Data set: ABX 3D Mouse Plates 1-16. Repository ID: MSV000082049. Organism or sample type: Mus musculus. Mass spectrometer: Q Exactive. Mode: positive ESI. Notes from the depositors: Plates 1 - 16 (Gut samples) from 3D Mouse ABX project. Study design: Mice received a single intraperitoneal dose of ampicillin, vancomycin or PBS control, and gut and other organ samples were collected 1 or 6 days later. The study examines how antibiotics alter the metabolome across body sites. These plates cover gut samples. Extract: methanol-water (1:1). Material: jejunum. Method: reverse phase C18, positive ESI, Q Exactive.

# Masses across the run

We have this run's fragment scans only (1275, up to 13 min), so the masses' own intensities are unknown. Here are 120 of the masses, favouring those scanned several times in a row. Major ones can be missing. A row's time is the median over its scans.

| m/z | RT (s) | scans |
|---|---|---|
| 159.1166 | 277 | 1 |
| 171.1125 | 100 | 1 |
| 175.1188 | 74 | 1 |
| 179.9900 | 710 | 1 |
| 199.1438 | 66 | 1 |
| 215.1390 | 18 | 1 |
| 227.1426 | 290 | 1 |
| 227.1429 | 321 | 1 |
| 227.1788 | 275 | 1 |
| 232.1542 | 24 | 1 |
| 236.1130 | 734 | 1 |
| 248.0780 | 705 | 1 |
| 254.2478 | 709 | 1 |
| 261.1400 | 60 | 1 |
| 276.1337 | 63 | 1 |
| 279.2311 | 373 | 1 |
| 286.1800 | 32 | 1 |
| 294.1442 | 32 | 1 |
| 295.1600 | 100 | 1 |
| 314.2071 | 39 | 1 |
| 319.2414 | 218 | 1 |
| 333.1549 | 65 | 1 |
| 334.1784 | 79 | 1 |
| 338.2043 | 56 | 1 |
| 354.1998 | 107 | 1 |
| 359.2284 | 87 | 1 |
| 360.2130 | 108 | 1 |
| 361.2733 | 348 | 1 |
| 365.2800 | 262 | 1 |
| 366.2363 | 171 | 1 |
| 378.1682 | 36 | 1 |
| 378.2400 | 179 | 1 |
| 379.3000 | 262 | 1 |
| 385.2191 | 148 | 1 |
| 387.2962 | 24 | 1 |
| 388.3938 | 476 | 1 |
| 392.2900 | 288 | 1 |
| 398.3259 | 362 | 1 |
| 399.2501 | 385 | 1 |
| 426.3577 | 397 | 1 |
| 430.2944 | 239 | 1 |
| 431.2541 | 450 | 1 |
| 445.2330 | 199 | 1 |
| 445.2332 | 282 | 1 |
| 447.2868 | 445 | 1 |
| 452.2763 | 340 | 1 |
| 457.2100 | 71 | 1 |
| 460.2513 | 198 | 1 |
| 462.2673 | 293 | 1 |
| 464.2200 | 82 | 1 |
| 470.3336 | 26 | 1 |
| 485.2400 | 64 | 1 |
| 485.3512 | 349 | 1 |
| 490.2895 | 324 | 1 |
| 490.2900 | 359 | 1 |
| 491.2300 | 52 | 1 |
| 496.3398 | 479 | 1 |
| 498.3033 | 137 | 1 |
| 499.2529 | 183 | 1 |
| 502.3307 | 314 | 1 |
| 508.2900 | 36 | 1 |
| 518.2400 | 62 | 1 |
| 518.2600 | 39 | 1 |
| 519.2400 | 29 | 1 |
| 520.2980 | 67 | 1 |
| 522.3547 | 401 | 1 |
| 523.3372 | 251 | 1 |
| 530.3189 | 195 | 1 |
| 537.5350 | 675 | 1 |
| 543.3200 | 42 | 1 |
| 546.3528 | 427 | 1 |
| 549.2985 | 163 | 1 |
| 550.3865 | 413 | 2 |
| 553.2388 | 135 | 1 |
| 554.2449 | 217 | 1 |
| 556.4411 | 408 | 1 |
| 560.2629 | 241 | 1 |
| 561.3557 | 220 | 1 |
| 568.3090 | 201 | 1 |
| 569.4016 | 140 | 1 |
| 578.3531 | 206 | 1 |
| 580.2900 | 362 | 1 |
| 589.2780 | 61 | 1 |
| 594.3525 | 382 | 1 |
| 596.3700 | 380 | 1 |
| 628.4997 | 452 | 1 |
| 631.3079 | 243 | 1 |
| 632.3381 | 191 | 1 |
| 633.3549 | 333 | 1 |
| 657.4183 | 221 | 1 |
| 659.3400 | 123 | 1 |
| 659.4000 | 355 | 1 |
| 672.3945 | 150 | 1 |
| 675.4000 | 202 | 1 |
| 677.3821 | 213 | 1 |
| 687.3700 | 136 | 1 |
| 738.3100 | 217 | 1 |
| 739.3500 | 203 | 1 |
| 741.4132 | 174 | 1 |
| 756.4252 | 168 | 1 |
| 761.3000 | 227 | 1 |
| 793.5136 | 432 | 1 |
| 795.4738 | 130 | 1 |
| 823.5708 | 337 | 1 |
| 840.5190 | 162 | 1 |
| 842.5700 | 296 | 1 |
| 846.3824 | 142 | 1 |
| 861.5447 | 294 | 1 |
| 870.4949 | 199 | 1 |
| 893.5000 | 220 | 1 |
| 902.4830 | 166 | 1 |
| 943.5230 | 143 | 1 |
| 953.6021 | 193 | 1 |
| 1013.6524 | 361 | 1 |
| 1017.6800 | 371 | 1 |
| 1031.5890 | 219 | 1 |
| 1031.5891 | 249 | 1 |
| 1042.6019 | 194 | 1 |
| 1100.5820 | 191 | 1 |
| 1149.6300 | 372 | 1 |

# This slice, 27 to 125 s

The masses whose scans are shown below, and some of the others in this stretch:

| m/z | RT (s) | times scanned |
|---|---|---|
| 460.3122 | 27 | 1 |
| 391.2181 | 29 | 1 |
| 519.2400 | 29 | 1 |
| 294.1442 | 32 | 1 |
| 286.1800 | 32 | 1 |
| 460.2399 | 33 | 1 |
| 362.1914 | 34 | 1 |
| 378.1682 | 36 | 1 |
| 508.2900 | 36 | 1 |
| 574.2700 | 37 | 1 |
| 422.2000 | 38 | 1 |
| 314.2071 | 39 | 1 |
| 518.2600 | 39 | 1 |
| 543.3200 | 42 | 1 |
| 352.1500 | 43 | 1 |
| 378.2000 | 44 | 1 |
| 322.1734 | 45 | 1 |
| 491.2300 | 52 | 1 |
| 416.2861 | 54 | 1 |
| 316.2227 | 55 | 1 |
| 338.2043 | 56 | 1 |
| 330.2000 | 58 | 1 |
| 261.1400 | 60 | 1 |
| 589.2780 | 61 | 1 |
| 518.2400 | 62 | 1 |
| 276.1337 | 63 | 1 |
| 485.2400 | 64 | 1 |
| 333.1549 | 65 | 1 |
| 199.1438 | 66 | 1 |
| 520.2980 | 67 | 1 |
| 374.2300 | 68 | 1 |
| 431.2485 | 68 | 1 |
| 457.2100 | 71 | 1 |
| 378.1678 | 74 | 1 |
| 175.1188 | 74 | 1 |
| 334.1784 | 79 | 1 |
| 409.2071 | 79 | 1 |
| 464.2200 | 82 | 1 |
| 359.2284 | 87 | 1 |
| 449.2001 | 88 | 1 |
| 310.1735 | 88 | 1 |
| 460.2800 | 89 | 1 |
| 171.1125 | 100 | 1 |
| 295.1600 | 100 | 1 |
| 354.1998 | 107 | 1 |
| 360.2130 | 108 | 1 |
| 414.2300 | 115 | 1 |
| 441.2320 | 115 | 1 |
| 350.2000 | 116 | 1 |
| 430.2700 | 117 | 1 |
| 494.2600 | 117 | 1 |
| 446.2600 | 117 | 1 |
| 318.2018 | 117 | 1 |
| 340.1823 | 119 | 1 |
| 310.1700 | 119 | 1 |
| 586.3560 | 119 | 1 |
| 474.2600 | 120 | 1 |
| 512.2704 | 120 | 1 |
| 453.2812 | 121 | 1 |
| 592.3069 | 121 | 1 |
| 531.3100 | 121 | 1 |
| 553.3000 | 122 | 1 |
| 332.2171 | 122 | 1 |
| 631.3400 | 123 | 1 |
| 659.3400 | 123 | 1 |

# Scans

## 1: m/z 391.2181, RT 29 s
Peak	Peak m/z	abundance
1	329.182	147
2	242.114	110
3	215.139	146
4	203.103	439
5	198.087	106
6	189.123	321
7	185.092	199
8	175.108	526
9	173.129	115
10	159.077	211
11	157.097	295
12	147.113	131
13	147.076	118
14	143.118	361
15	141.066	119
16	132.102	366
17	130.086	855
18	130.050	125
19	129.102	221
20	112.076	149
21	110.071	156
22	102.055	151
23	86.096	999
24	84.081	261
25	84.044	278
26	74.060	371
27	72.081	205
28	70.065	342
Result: Tentative composition C16H31N4O7+. (p = 0.66).
Candidates for C16H30N4O7 [M+H]+, with the chance of each: 0.08 CC(C)CC(NC(=O)CNC(=O)C(NC(=O)C(N)C(C)O)C(C)O)C(=O)O (in silico); 0.05 CCC(C)C(NC(=O)CNC(=O)C(NC(=O)C(N)C(C)O)C(C)O)C(=O)O (in silico); 0.87 something else
Peak formulas, by exact mass: 70.065 = C4H8N+; 72.081 = C4H10N+; 74.060 = C3H8NO+; 84.044 = C4H6NO+; 84.081 = C5H10N+; 86.096 = C5H12N+; 102.055 = C4H8NO2+; 110.071 = C5H8N3+; 112.076 = C6H10NO+; 130.050 = C5H8NO3+; 130.086 = C6H12NO2+; 132.102 = C6H14NO2+; 141.066 = C6H9N2O2+; 143.118 = C7H15N2O+; 147.076 = C5H11N2O3+; 147.113 = C6H15N2O2+; 157.097 = C7H13N2O2+; 159.077 = C6H11N2O3+; 173.129 = C8H17N2O2+; 175.108 = C7H15N2O3+; 185.092 = C8H13N2O3+; 189.123 = C8H17N2O3+; 198.087 = C8H12N3O3+; 203.103 = C8H15N2O4+; 215.139 = C10H19N2O3+; 242.114 = C10H16N3O4+; 329.182 = C14H25N4O5+ loss of C2H6O2

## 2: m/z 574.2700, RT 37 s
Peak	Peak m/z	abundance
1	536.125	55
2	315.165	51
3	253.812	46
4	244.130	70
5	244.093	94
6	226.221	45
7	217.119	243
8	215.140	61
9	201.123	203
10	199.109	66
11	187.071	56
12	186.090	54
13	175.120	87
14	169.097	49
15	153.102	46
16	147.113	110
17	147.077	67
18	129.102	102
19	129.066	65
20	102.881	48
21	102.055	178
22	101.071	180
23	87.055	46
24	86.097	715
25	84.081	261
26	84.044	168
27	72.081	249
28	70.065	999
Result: C24H40N5O11+; most likely C24H39N5O11 as [M+H]+. No structure assigned. (p = 0.79).
Peak formulas, by exact mass: 70.065 = C4H8N+; 72.081 = C4H10N+; 84.044 = C4H6NO+; 84.081 = C5H10N+; 86.097 = C5H12N+; 87.055 = C3H7N2O+; 101.071 = C4H9N2O+; 102.055 = C4H8NO2+; 129.066 = C5H9N2O2+; 147.077 = C5H11N2O3+; 147.113 = C6H15N2O2+; 153.102 = C8H13N2O+; 169.097 = C8H13N2O2+; 187.071 = C7H11N2O4+; 201.123 = C9H17N2O3+; 215.140 = C10H19N2O3+; 217.119 = C9H17N2O4+; 244.093 = C9H14N3O5+; 244.130 = C10H18N3O4+; 315.165 = C12H27O9+

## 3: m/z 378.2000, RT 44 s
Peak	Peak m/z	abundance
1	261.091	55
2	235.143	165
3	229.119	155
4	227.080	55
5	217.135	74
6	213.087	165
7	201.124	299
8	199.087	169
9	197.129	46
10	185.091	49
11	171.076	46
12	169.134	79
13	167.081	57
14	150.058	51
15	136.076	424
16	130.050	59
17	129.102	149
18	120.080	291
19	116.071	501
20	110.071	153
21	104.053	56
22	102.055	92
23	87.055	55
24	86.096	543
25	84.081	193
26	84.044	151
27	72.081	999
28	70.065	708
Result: Tentative composition C19H28N3O5+. A better scan would help confirm this. (p = 0.57).
Peak formulas, by exact mass: 70.065 = C4H8N+; 72.081 = C4H10N+; 84.044 = C4H6NO+; 84.081 = C5H10N+; 86.096 = C5H12N+; 87.055 = C3H7N2O+; 102.055 = C4H8NO2+; 110.071 = C5H8N3+; 116.071 = C5H10NO2+; 120.080 = C8H10N+; 130.050 = C5H8NO3+; 136.076 = C8H10NO+; 167.081 = C8H11N2O2+; 169.134 = C9H17N2O+; 171.076 = C7H11N2O3+; 185.091 = C8H13N2O3+; 197.129 = C10H17N2O2+; 199.087 = C12H11N2O+; 201.124 = C9H17N2O3+; 213.087 = C9H13N2O4+; 229.119 = C10H17N2O4+; 235.143 = C13H19N2O2+

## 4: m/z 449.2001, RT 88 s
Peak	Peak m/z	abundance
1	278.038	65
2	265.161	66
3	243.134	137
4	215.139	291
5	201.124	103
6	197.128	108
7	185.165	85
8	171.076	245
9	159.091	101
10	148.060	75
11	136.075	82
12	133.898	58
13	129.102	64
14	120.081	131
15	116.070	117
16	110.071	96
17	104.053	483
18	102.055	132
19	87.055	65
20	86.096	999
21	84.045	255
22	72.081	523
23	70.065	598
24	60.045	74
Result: C19H30N4NaO7+; most likely C19H30N4O7 as [M+Na]+. No structure assigned. A better scan would help confirm this. (p = 0.92).
Peak formulas, by exact mass: 60.045 = C2H6NO+; 70.065 = C4H8N+; 72.081 = C4H10N+; 84.045 = C4H6NO+; 86.096 = C5H12N+; 87.055 = C3H7N2O+; 102.055 = C4H8NO2+; 110.071 = C5H8N3+; 116.070 = C5H10NO2+; 120.081 = C8H10N+; 136.075 = C8H10NO+; 148.060 = C5H10NO4+; 159.091 = C10H11N2+; 171.076 = C7H11N2O3+; 185.165 = C10H21N2O+; 197.128 = C10H17N2O2+; 215.139 = C10H19N2O3+; 243.134 = C11H19N2O4+; 278.038 = C9H9N3NaO6+

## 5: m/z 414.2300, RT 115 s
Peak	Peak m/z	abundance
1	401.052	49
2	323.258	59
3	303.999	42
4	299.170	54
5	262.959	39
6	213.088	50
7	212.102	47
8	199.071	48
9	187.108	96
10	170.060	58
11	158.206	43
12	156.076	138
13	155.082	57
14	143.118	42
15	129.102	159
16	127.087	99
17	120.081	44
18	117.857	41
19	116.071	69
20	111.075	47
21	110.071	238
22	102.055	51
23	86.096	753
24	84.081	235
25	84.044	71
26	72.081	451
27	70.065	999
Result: Fragments with one fitting formula: 127.087 C6H11N2O+, 116.071 C5H10NO2+, 110.071 C5H8N3+, 102.055 C4H8NO2+, 86.096 C5H12N+, 84.081 C5H10N+, 84.044 C4H6NO+, 72.081 C4H10N+, 70.065 C4H8N+. Possible markers: 110.071 (histidine immonium), 86.096 (leucine or isoleucine immonium), 84.081 (lysine or pipecolate immonium). No formula scored well. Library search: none.

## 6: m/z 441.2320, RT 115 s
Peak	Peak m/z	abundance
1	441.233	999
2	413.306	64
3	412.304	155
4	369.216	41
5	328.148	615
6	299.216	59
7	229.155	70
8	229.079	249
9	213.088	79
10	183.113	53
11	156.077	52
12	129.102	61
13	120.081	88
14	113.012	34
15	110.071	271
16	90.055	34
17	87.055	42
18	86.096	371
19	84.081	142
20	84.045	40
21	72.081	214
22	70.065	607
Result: Tentative composition C18H34N4NaO7+. (p = 0.51).
Peak formulas, by exact mass: 70.065 = C4H8N+; 72.081 = C4H10N+; 84.045 = C4H6NO+; 84.081 = C5H10N+; 86.096 = C5H12N+; 87.055 = C3H7N2O+; 90.055 = C3H8NO2+; 110.071 = C5H8N3+; 120.081 = C8H10N+; 156.077 = C6H10N3O2+; 183.113 = C9H15N2O2+; 229.079 = C7H14N2NaO5+; 229.155 = C11H21N2O3+; 328.148 = C12H23N3NaO6+; 441.233 = precursor

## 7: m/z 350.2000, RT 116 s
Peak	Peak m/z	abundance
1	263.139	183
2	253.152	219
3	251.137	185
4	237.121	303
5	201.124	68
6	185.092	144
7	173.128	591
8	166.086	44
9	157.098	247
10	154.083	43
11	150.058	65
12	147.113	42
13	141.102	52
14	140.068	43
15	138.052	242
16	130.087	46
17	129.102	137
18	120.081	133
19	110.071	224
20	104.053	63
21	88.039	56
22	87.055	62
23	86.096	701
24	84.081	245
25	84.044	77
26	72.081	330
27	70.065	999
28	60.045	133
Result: Fragments with one fitting formula: 141.102 C7H13N2O+, 120.081 C8H10N+, 110.071 C5H8N3+, 88.039 C3H6NO2+, 87.055 C3H7N2O+, 86.096 C5H12N+, 84.081 C5H10N+, 84.044 C4H6NO+, 72.081 C4H10N+, 70.065 C4H8N+, 60.045 C2H6NO+. Possible markers: 110.071 (histidine immonium), 86.096 (leucine or isoleucine immonium), 84.081 (lysine or pipecolate immonium). No formula scored well. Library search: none.

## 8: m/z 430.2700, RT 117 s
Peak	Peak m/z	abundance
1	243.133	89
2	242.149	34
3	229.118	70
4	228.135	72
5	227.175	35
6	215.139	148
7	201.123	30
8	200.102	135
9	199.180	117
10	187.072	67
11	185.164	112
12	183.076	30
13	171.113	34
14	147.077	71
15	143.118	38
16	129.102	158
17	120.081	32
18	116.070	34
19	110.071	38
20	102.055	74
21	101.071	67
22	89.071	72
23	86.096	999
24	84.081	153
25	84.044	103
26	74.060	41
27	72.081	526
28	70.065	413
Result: Ranked ion formulas (unconfirmed): C24H36N3O4+, score 0.57. Top candidate: [M+H]+ of C24H35N3O4. If C24H36N3O4+: peaks explained: 243.133 C11H19N2O4+, 229.118 C10H17N2O4+, 215.139 C10H19N2O3+, 200.102 C8H14N3O3+, 199.180 C11H23N2O+, 187.072 C7H11N2O4+, 185.164 C10H21N2O+, 147.077 C5H11N2O3+, 102.055 C4H8NO2+, 101.071 C4H9N2O+, 89.071 C3H9N2O+, 86.096 C5H12N+, 84.081 C5H10N+, 84.044 C4H6NO+, 74.060 C3H8NO+, 72.081 C4H10N+, 70.065 C4H8N+. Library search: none.

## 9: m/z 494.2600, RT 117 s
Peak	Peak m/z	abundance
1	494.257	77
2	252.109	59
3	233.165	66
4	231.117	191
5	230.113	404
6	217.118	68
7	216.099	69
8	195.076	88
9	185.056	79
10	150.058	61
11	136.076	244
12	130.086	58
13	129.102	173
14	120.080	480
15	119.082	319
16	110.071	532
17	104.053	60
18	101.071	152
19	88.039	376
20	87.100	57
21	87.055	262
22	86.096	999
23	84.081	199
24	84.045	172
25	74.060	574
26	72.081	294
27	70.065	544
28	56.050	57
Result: C21H37N5NaO7+; most likely C21H37N5O7 as [M+Na]+. No structure assigned. This ion alone may not settle the call. (p = 0.71).
Peak formulas, by exact mass: 56.050 = C3H6N+; 70.065 = C4H8N+; 72.081 = C4H10N+; 74.060 = C3H8NO+; 84.045 = C4H6NO+; 84.081 = C5H10N+; 86.096 = C5H12N+; 87.055 = C3H7N2O+; 88.039 = C3H6NO2+; 101.071 = C4H9N2O+; 110.071 = C5H8N3+; 119.082 = C4H11N2O2+; 120.080 = C8H10N+; 130.086 = C6H12NO2+; 136.076 = C8H10NO+; 185.056 = C7H9N2O4+; 195.076 = C9H11N2O3+; 216.099 = C11H15NNaO2+; 217.118 = C9H17N2O4+; 230.113 = C9H16N3O4+; 233.165 = C14H21N2O+; 252.109 = C10H14N5O3+; 494.257 = precursor

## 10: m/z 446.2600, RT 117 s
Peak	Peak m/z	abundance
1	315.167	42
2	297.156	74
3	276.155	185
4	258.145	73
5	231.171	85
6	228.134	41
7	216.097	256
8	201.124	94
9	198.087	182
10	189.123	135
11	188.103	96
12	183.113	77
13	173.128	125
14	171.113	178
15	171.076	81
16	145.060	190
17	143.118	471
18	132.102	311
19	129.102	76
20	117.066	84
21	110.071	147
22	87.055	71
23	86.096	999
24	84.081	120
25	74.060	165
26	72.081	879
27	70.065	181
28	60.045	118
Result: Tentative composition C19H36N5O7+. (p = 0.84).
Peak formulas, by exact mass: 60.045 = C2H6NO+; 70.065 = C4H8N+; 72.081 = C4H10N+; 74.060 = C3H8NO+; 84.081 = C5H10N+; 86.096 = C5H12N+; 87.055 = C3H7N2O+; 110.071 = C5H8N3+; 117.066 = C4H9N2O2+; 132.102 = C6H14NO2+; 143.118 = C7H15N2O+; 145.060 = C5H9N2O3+; 171.076 = C7H11N2O3+; 171.113 = C8H15N2O2+; 173.128 = C8H17N2O2+; 183.113 = C9H15N2O2+; 188.103 = C7H14N3O3+; 189.123 = C8H17N2O3+; 198.087 = C8H12N3O3+; 201.124 = C9H17N2O3+; 216.097 = C8H14N3O4+; 228.134 = C10H18N3O3+; 231.171 = C11H23N2O3+; 258.145 = C11H20N3O4+; 276.155 = C11H22N3O5+; 297.156 = C13H21N4O4+; 315.167 = C13H23N4O5+

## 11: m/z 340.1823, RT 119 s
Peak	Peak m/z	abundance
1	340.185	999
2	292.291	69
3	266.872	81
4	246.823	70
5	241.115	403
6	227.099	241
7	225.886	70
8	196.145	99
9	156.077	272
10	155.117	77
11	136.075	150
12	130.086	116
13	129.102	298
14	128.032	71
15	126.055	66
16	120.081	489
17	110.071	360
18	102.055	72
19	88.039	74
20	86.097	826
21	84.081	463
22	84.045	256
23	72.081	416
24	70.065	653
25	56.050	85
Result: C14H27N3NaO5+; most likely C14H27N3O5 as [M+Na]+. No structure assigned. (p = 0.73).
Peak formulas, by exact mass: 56.050 = C3H6N+; 70.065 = C4H8N+; 72.081 = C4H10N+; 84.045 = C4H6NO+; 84.081 = C5H10N+; 86.097 = C5H12N+; 88.039 = C3H6NO2+; 102.055 = C4H8NO2+; 110.071 = C5H8N3+; 120.081 = C8H10N+; 126.055 = C6H8NO2+; 128.032 = C3H7NNaO3+; 130.086 = C6H12NO2+; 136.075 = C8H10NO+; 155.117 = C8H15N2O+; 156.077 = C6H10N3O2+; 196.145 = C10H18N3O+; 227.099 = C8H16N2NaO4+; 241.115 = C9H18N2NaO4+ loss of C5H9NO; 340.185 = precursor

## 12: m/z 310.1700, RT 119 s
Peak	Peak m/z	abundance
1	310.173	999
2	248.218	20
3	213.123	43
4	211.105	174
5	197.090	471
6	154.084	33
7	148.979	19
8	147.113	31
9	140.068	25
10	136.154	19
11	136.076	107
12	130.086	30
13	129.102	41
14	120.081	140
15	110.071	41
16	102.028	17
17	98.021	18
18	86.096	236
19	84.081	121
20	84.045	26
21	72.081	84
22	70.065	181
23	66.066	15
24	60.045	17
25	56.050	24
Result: Fragments with one fitting formula: 147.113 C6H15N2O2+, 120.081 C8H10N+, 110.071 C5H8N3+, 86.096 C5H12N+, 84.081 C5H10N+, 84.045 C4H6NO+, 72.081 C4H10N+, 70.065 C4H8N+, 56.050 C3H6N+. Possible markers: 120.081 (phenylalanine immonium), 86.096 (leucine or isoleucine immonium), 84.081 (lysine or pipecolate immonium). No formula scored well. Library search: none.

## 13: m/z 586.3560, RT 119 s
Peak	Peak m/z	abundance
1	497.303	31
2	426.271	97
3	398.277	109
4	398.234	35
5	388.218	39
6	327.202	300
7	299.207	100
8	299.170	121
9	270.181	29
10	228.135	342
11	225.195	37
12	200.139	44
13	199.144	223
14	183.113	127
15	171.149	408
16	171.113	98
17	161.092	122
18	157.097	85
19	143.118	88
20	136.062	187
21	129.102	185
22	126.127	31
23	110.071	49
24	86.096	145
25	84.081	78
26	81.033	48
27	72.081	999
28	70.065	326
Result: Tentative composition C26H48N7O8+. (p = 0.71).
Peak formulas, by exact mass: 70.065 = C4H8N+; 72.081 = C4H10N+; 81.033 = C5H5O+; 84.081 = C5H10N+; 86.096 = C5H12N+; 110.071 = C5H8N3+; 136.062 = C5H6N5+; 143.118 = C7H15N2O+; 157.097 = C7H13N2O2+; 161.092 = C6H13N2O3+; 171.113 = C8H15N2O2+; 171.149 = C9H19N2O+; 183.113 = C9H15N2O2+; 199.144 = C10H19N2O2+; 200.139 = C9H18N3O2+; 228.135 = C10H18N3O3+; 299.207 = C14H27N4O3+; 398.277 = C19H36N5O4+; 426.271 = C20H36N5O5+

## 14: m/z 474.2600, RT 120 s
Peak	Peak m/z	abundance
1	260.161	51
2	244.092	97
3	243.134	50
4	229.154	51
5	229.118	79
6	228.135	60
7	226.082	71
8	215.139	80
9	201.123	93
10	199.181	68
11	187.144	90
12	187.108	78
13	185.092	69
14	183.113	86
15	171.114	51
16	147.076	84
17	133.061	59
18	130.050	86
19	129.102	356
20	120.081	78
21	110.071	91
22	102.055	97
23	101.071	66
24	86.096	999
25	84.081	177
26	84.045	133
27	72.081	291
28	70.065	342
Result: Fragments with one fitting formula: 147.076 C5H11N2O3+, 130.050 C5H8NO3+, 120.081 C8H10N+, 110.071 C5H8N3+, 102.055 C4H8NO2+, 101.071 C4H9N2O+, 86.096 C5H12N+, 84.081 C5H10N+, 84.045 C4H6NO+, 72.081 C4H10N+, 70.065 C4H8N+. Possible markers: 86.096 (leucine or isoleucine immonium), 84.081 (lysine or pipecolate immonium), 70.065 (proline immonium). Ranked ion formulas (unconfirmed): C25H36N3O6+, score 0.13. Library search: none.

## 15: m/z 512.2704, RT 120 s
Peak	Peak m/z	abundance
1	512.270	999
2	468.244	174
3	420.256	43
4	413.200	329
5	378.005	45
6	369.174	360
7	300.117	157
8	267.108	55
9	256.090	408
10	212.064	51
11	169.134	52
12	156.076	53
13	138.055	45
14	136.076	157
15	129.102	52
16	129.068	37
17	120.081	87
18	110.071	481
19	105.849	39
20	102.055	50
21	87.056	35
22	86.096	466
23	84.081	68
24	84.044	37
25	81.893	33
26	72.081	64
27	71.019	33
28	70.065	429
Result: Tentative composition C21H39N5NaO8+. (p = 0.69).
Peak formulas, by exact mass: 70.065 = C4H8N+; 72.081 = C4H10N+; 84.044 = C4H6NO+; 84.081 = C5H10N+; 86.096 = C5H12N+; 87.056 = C3H7N2O+; 102.055 = C4H8NO2+; 110.071 = C5H8N3+; 120.081 = C8H10N+; 136.076 = C8H10NO+; 138.055 = C7H8NO2+; 156.076 = C6H10N3O2+; 169.134 = C9H17N2O+; 212.064 = C6H11N3NaO4+; 256.090 = C8H15N3NaO5+; 300.117 = C10H19N3NaO6+; 369.174 = C14H26N4NaO6+; 413.200 = C16H30N4NaO7+ loss of C5H9NO; 512.270 = precursor

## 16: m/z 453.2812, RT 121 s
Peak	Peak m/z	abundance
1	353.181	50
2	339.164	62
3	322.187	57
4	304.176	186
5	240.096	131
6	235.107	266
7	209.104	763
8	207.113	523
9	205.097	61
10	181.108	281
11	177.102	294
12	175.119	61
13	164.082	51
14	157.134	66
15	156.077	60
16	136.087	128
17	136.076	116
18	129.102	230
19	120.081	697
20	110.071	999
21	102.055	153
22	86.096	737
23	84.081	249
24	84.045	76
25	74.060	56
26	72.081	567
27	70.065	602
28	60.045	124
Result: C21H37N6O5+; most likely C21H36N6O5 as [M+H]+. No structure assigned. (p = 0.89).
Peak formulas, by exact mass: 60.045 = C2H6NO+; 70.065 = C4H8N+; 72.081 = C4H10N+; 74.060 = C3H8NO+; 84.045 = C4H6NO+; 84.081 = C5H10N+; 86.096 = C5H12N+; 102.055 = C4H8NO2+; 110.071 = C5H8N3+; 120.081 = C8H10N+; 136.076 = C8H10NO+; 136.087 = C7H10N3+; 156.077 = C6H10N3O2+; 157.134 = C8H17N2O+; 164.082 = C8H10N3O+; 175.119 = C6H15N4O2+; 177.102 = C10H13N2O+; 181.108 = C8H13N4O+; 205.097 = C11H13N2O2+; 207.113 = C11H15N2O2+; 209.104 = C9H13N4O2+; 235.107 = C12H15N2O3+; 240.096 = C8H12N6O3+•; 304.176 = C15H22N5O2+; 322.187 = C15H24N5O3+; 353.181 = C16H25N4O5+

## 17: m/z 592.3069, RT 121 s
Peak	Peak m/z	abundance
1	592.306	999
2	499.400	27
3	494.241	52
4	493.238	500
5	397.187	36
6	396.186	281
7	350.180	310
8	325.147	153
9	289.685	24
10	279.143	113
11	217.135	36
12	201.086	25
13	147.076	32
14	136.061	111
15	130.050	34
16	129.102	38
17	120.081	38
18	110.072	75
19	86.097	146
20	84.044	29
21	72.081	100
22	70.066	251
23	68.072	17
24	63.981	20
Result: Tentative composition C25H43N7NaO8+. (p = 0.59).
Peak formulas, by exact mass: 70.066 = C4H8N+; 72.081 = C4H10N+; 84.044 = C4H6NO+; 86.097 = C5H12N+; 110.072 = C5H8N3+; 120.081 = C8H10N+; 130.050 = C5H8NO3+; 136.061 = C5H6N5+; 147.076 = C5H11N2O3+; 279.143 = C11H20N4NaO3+; 396.186 = C15H27N5NaO6+; 493.238 = C20H34N6NaO7+ loss of C5H9NO; 592.306 = precursor

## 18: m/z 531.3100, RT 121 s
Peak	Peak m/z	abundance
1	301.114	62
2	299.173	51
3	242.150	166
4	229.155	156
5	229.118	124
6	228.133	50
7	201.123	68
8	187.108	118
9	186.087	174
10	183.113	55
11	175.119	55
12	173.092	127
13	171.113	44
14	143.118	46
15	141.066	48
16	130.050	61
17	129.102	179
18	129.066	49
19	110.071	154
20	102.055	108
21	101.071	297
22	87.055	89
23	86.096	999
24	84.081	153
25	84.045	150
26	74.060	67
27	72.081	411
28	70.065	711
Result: Tentative composition C23H43N6O8+. (p = 0.65).
Peak formulas, by exact mass: 70.065 = C4H8N+; 72.081 = C4H10N+; 74.060 = C3H8NO+; 84.045 = C4H6NO+; 84.081 = C5H10N+; 86.096 = C5H12N+; 87.055 = C3H7N2O+; 101.071 = C4H9N2O+; 102.055 = C4H8NO2+; 110.071 = C5H8N3+; 129.066 = C5H9N2O2+; 130.050 = C5H8NO3+; 141.066 = C6H9N2O2+; 143.118 = C7H15N2O+; 171.113 = C8H15N2O2+; 173.092 = C7H13N2O3+; 175.119 = C6H15N4O2+; 183.113 = C9H15N2O2+; 186.087 = C7H12N3O3+; 187.108 = C8H15N2O3+; 201.123 = C9H17N2O3+; 228.133 = C10H18N3O3+; 229.118 = C10H17N2O4+; 229.155 = C11H21N2O3+; 242.150 = C11H20N3O3+; 301.114 = C11H17N4O6+

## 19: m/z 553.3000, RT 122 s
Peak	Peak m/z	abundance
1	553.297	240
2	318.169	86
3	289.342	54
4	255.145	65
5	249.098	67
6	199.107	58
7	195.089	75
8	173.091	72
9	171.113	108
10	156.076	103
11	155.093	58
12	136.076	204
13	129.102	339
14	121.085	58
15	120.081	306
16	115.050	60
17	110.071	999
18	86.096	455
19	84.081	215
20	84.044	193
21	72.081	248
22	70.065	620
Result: Fragments with one fitting formula: 173.091 C7H13N2O3+, 171.113 C8H15N2O2+, 156.076 C6H10N3O2+, 155.093 C6H11N4O+, 136.076 C8H10NO+, 120.081 C8H10N+, 115.050 C4H7N2O2+, 110.071 C5H8N3+, 86.096 C5H12N+, 84.081 C5H10N+, 84.044 C4H6NO+, 72.081 C4H10N+, 70.065 C4H8N+. Possible markers: 136.076 (tyrosine immonium), 120.081 (phenylalanine immonium), 110.071 (histidine immonium). No formula scored well. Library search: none.

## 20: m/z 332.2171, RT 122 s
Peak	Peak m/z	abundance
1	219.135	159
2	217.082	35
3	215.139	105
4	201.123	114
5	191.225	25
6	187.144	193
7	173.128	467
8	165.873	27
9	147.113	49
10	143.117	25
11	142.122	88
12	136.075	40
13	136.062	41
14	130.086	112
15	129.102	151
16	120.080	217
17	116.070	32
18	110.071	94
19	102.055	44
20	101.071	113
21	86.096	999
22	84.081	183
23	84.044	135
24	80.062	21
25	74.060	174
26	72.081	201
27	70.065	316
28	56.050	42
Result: C15H30N3O5+; most likely C15H29N3O5 as [M+H]+. No structure assigned. (p = 0.78).
Peak formulas, by exact mass: 56.050 = C3H6N+; 70.065 = C4H8N+; 72.081 = C4H10N+; 74.060 = C3H8NO+; 84.044 = C4H6NO+; 84.081 = C5H10N+; 86.096 = C5H12N+; 101.071 = C4H9N2O+; 102.055 = C4H8NO2+; 110.071 = C5H8N3+; 120.080 = C8H10N+; 130.086 = C6H12NO2+; 136.075 = C8H10NO+; 142.122 = C8H16NO+; 147.113 = C6H15N2O2+; 173.128 = C8H17N2O2+; 187.144 = C9H19N2O2+; 201.123 = C9H17N2O3+; 215.139 = C10H19N2O3+; 219.135 = C9H19N2O4+

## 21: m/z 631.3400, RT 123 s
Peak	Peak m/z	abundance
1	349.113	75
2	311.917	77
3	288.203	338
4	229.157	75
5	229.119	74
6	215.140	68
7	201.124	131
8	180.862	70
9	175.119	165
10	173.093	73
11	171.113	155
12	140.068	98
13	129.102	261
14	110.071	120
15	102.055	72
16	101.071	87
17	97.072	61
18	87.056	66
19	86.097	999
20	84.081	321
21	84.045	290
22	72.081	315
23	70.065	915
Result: C26H47N8O10+; most likely C26H46N8O10 as [M+H]+. No structure assigned. (p = 0.87).
Peak formulas, by exact mass: 70.065 = C4H8N+; 72.081 = C4H10N+; 84.045 = C4H6NO+; 84.081 = C5H10N+; 86.097 = C5H12N+; 87.056 = C3H7N2O+; 101.071 = C4H9N2O+; 102.055 = C4H8NO2+; 110.071 = C5H8N3+; 171.113 = C8H15N2O2+; 173.093 = C7H13N2O3+; 175.119 = C6H15N4O2+; 201.124 = C9H17N2O3+; 288.203 = C12H26N5O3+; 349.113 = C14H21O10+

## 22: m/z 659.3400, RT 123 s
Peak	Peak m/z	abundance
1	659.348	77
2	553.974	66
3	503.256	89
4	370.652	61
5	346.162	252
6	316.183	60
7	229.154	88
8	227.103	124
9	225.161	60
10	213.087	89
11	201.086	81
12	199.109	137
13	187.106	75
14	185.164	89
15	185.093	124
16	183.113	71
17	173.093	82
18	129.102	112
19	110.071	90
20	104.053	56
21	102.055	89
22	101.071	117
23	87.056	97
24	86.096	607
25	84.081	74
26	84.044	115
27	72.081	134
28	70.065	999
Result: Tentative composition C32H47N6O9+. This spectrum alone may not be enough to confirm it. (p = 0.58).
Peak formulas, by exact mass: 70.065 = C4H8N+; 72.081 = C4H10N+; 84.044 = C4H6NO+; 84.081 = C5H10N+; 86.096 = C5H12N+; 87.056 = C3H7N2O+; 101.071 = C4H9N2O+; 102.055 = C4H8NO2+; 110.071 = C5H8N3+; 173.093 = C7H13N2O3+; 183.113 = C9H15N2O2+; 185.164 = C10H21N2O+; 199.109 = C9H15N2O3+; 201.086 = C8H13N2O4+; 213.087 = C9H13N2O4+; 225.161 = C12H21N2O2+; 229.154 = C11H21N2O3+; 316.183 = C9H26N5O7+; 503.256 = C30H35N2O5+

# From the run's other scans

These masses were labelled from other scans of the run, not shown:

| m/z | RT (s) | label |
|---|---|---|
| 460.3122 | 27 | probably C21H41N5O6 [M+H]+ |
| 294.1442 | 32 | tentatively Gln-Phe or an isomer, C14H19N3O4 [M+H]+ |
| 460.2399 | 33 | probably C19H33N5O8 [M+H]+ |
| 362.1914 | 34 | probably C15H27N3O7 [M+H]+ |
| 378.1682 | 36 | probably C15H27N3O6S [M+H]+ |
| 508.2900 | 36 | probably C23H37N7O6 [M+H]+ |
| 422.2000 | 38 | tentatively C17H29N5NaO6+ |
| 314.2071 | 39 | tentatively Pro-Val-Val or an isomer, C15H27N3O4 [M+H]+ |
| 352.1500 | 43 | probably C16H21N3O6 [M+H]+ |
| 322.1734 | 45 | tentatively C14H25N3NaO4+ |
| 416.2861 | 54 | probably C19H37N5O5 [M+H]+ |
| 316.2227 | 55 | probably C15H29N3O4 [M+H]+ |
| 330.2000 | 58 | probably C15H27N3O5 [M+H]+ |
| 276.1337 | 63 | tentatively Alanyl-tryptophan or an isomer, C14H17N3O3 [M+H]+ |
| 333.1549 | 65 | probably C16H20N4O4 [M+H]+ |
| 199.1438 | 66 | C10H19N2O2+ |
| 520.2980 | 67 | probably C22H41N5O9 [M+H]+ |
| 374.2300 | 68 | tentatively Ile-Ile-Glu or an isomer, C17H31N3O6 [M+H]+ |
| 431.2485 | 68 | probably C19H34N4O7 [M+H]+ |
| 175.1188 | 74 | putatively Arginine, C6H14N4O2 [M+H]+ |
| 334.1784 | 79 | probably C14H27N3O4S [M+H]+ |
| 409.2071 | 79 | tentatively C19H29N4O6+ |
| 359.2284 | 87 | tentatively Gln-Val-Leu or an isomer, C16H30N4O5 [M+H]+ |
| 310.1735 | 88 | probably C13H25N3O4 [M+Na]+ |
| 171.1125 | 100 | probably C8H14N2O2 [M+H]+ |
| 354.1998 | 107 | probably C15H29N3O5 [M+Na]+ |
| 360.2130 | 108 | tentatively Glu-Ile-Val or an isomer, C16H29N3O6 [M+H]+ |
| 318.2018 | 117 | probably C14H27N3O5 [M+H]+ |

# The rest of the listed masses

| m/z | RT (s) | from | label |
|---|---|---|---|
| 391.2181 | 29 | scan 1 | tentatively C16H31N4O7+ |
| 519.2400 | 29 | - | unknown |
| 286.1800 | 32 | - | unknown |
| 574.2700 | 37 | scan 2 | probably C24H39N5O11 [M+H]+ |
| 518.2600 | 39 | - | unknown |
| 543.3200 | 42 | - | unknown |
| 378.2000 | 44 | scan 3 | tentatively C19H28N3O5+ |
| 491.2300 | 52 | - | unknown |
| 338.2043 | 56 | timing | probably [M+Na]+ of the molecule that gives 316.2227 (C15H29N3O4) |
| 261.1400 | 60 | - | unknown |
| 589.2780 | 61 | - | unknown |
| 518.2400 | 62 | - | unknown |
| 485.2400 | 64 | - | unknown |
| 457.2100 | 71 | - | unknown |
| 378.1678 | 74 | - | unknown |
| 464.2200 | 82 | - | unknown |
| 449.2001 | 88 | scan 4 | probably C19H30N4O7 [M+Na]+ |
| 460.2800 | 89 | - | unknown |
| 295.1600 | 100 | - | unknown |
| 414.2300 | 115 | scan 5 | unknown |
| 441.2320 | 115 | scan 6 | tentatively C18H34N4NaO7+ |
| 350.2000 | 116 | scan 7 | unknown |
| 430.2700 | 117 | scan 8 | unknown |
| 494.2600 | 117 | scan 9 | probably C21H37N5O7 [M+Na]+ |
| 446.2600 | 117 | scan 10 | tentatively C19H36N5O7+ |
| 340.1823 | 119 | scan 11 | probably C14H27N3O5 [M+Na]+ |
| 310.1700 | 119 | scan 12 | unknown |
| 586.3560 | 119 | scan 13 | tentatively C26H48N7O8+ |
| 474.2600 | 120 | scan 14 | unknown |
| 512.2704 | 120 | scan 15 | tentatively C21H39N5NaO8+ |
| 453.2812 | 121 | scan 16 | probably C21H36N6O5 [M+H]+ |
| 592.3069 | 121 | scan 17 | tentatively C25H43N7NaO8+ |
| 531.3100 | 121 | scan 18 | tentatively C23H43N6O8+ |
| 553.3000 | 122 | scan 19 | unknown |
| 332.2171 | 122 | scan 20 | probably C15H29N3O5 [M+H]+ |
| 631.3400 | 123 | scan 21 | probably C26H46N8O10 [M+H]+ |
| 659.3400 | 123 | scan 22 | tentatively C32H47N6O9+ |

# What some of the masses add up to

- At 55 s, 2 masses probably come from one molecule, C15H29N3O4: 316.2227 [M+H]+ and 338.2043 [M+Na]+.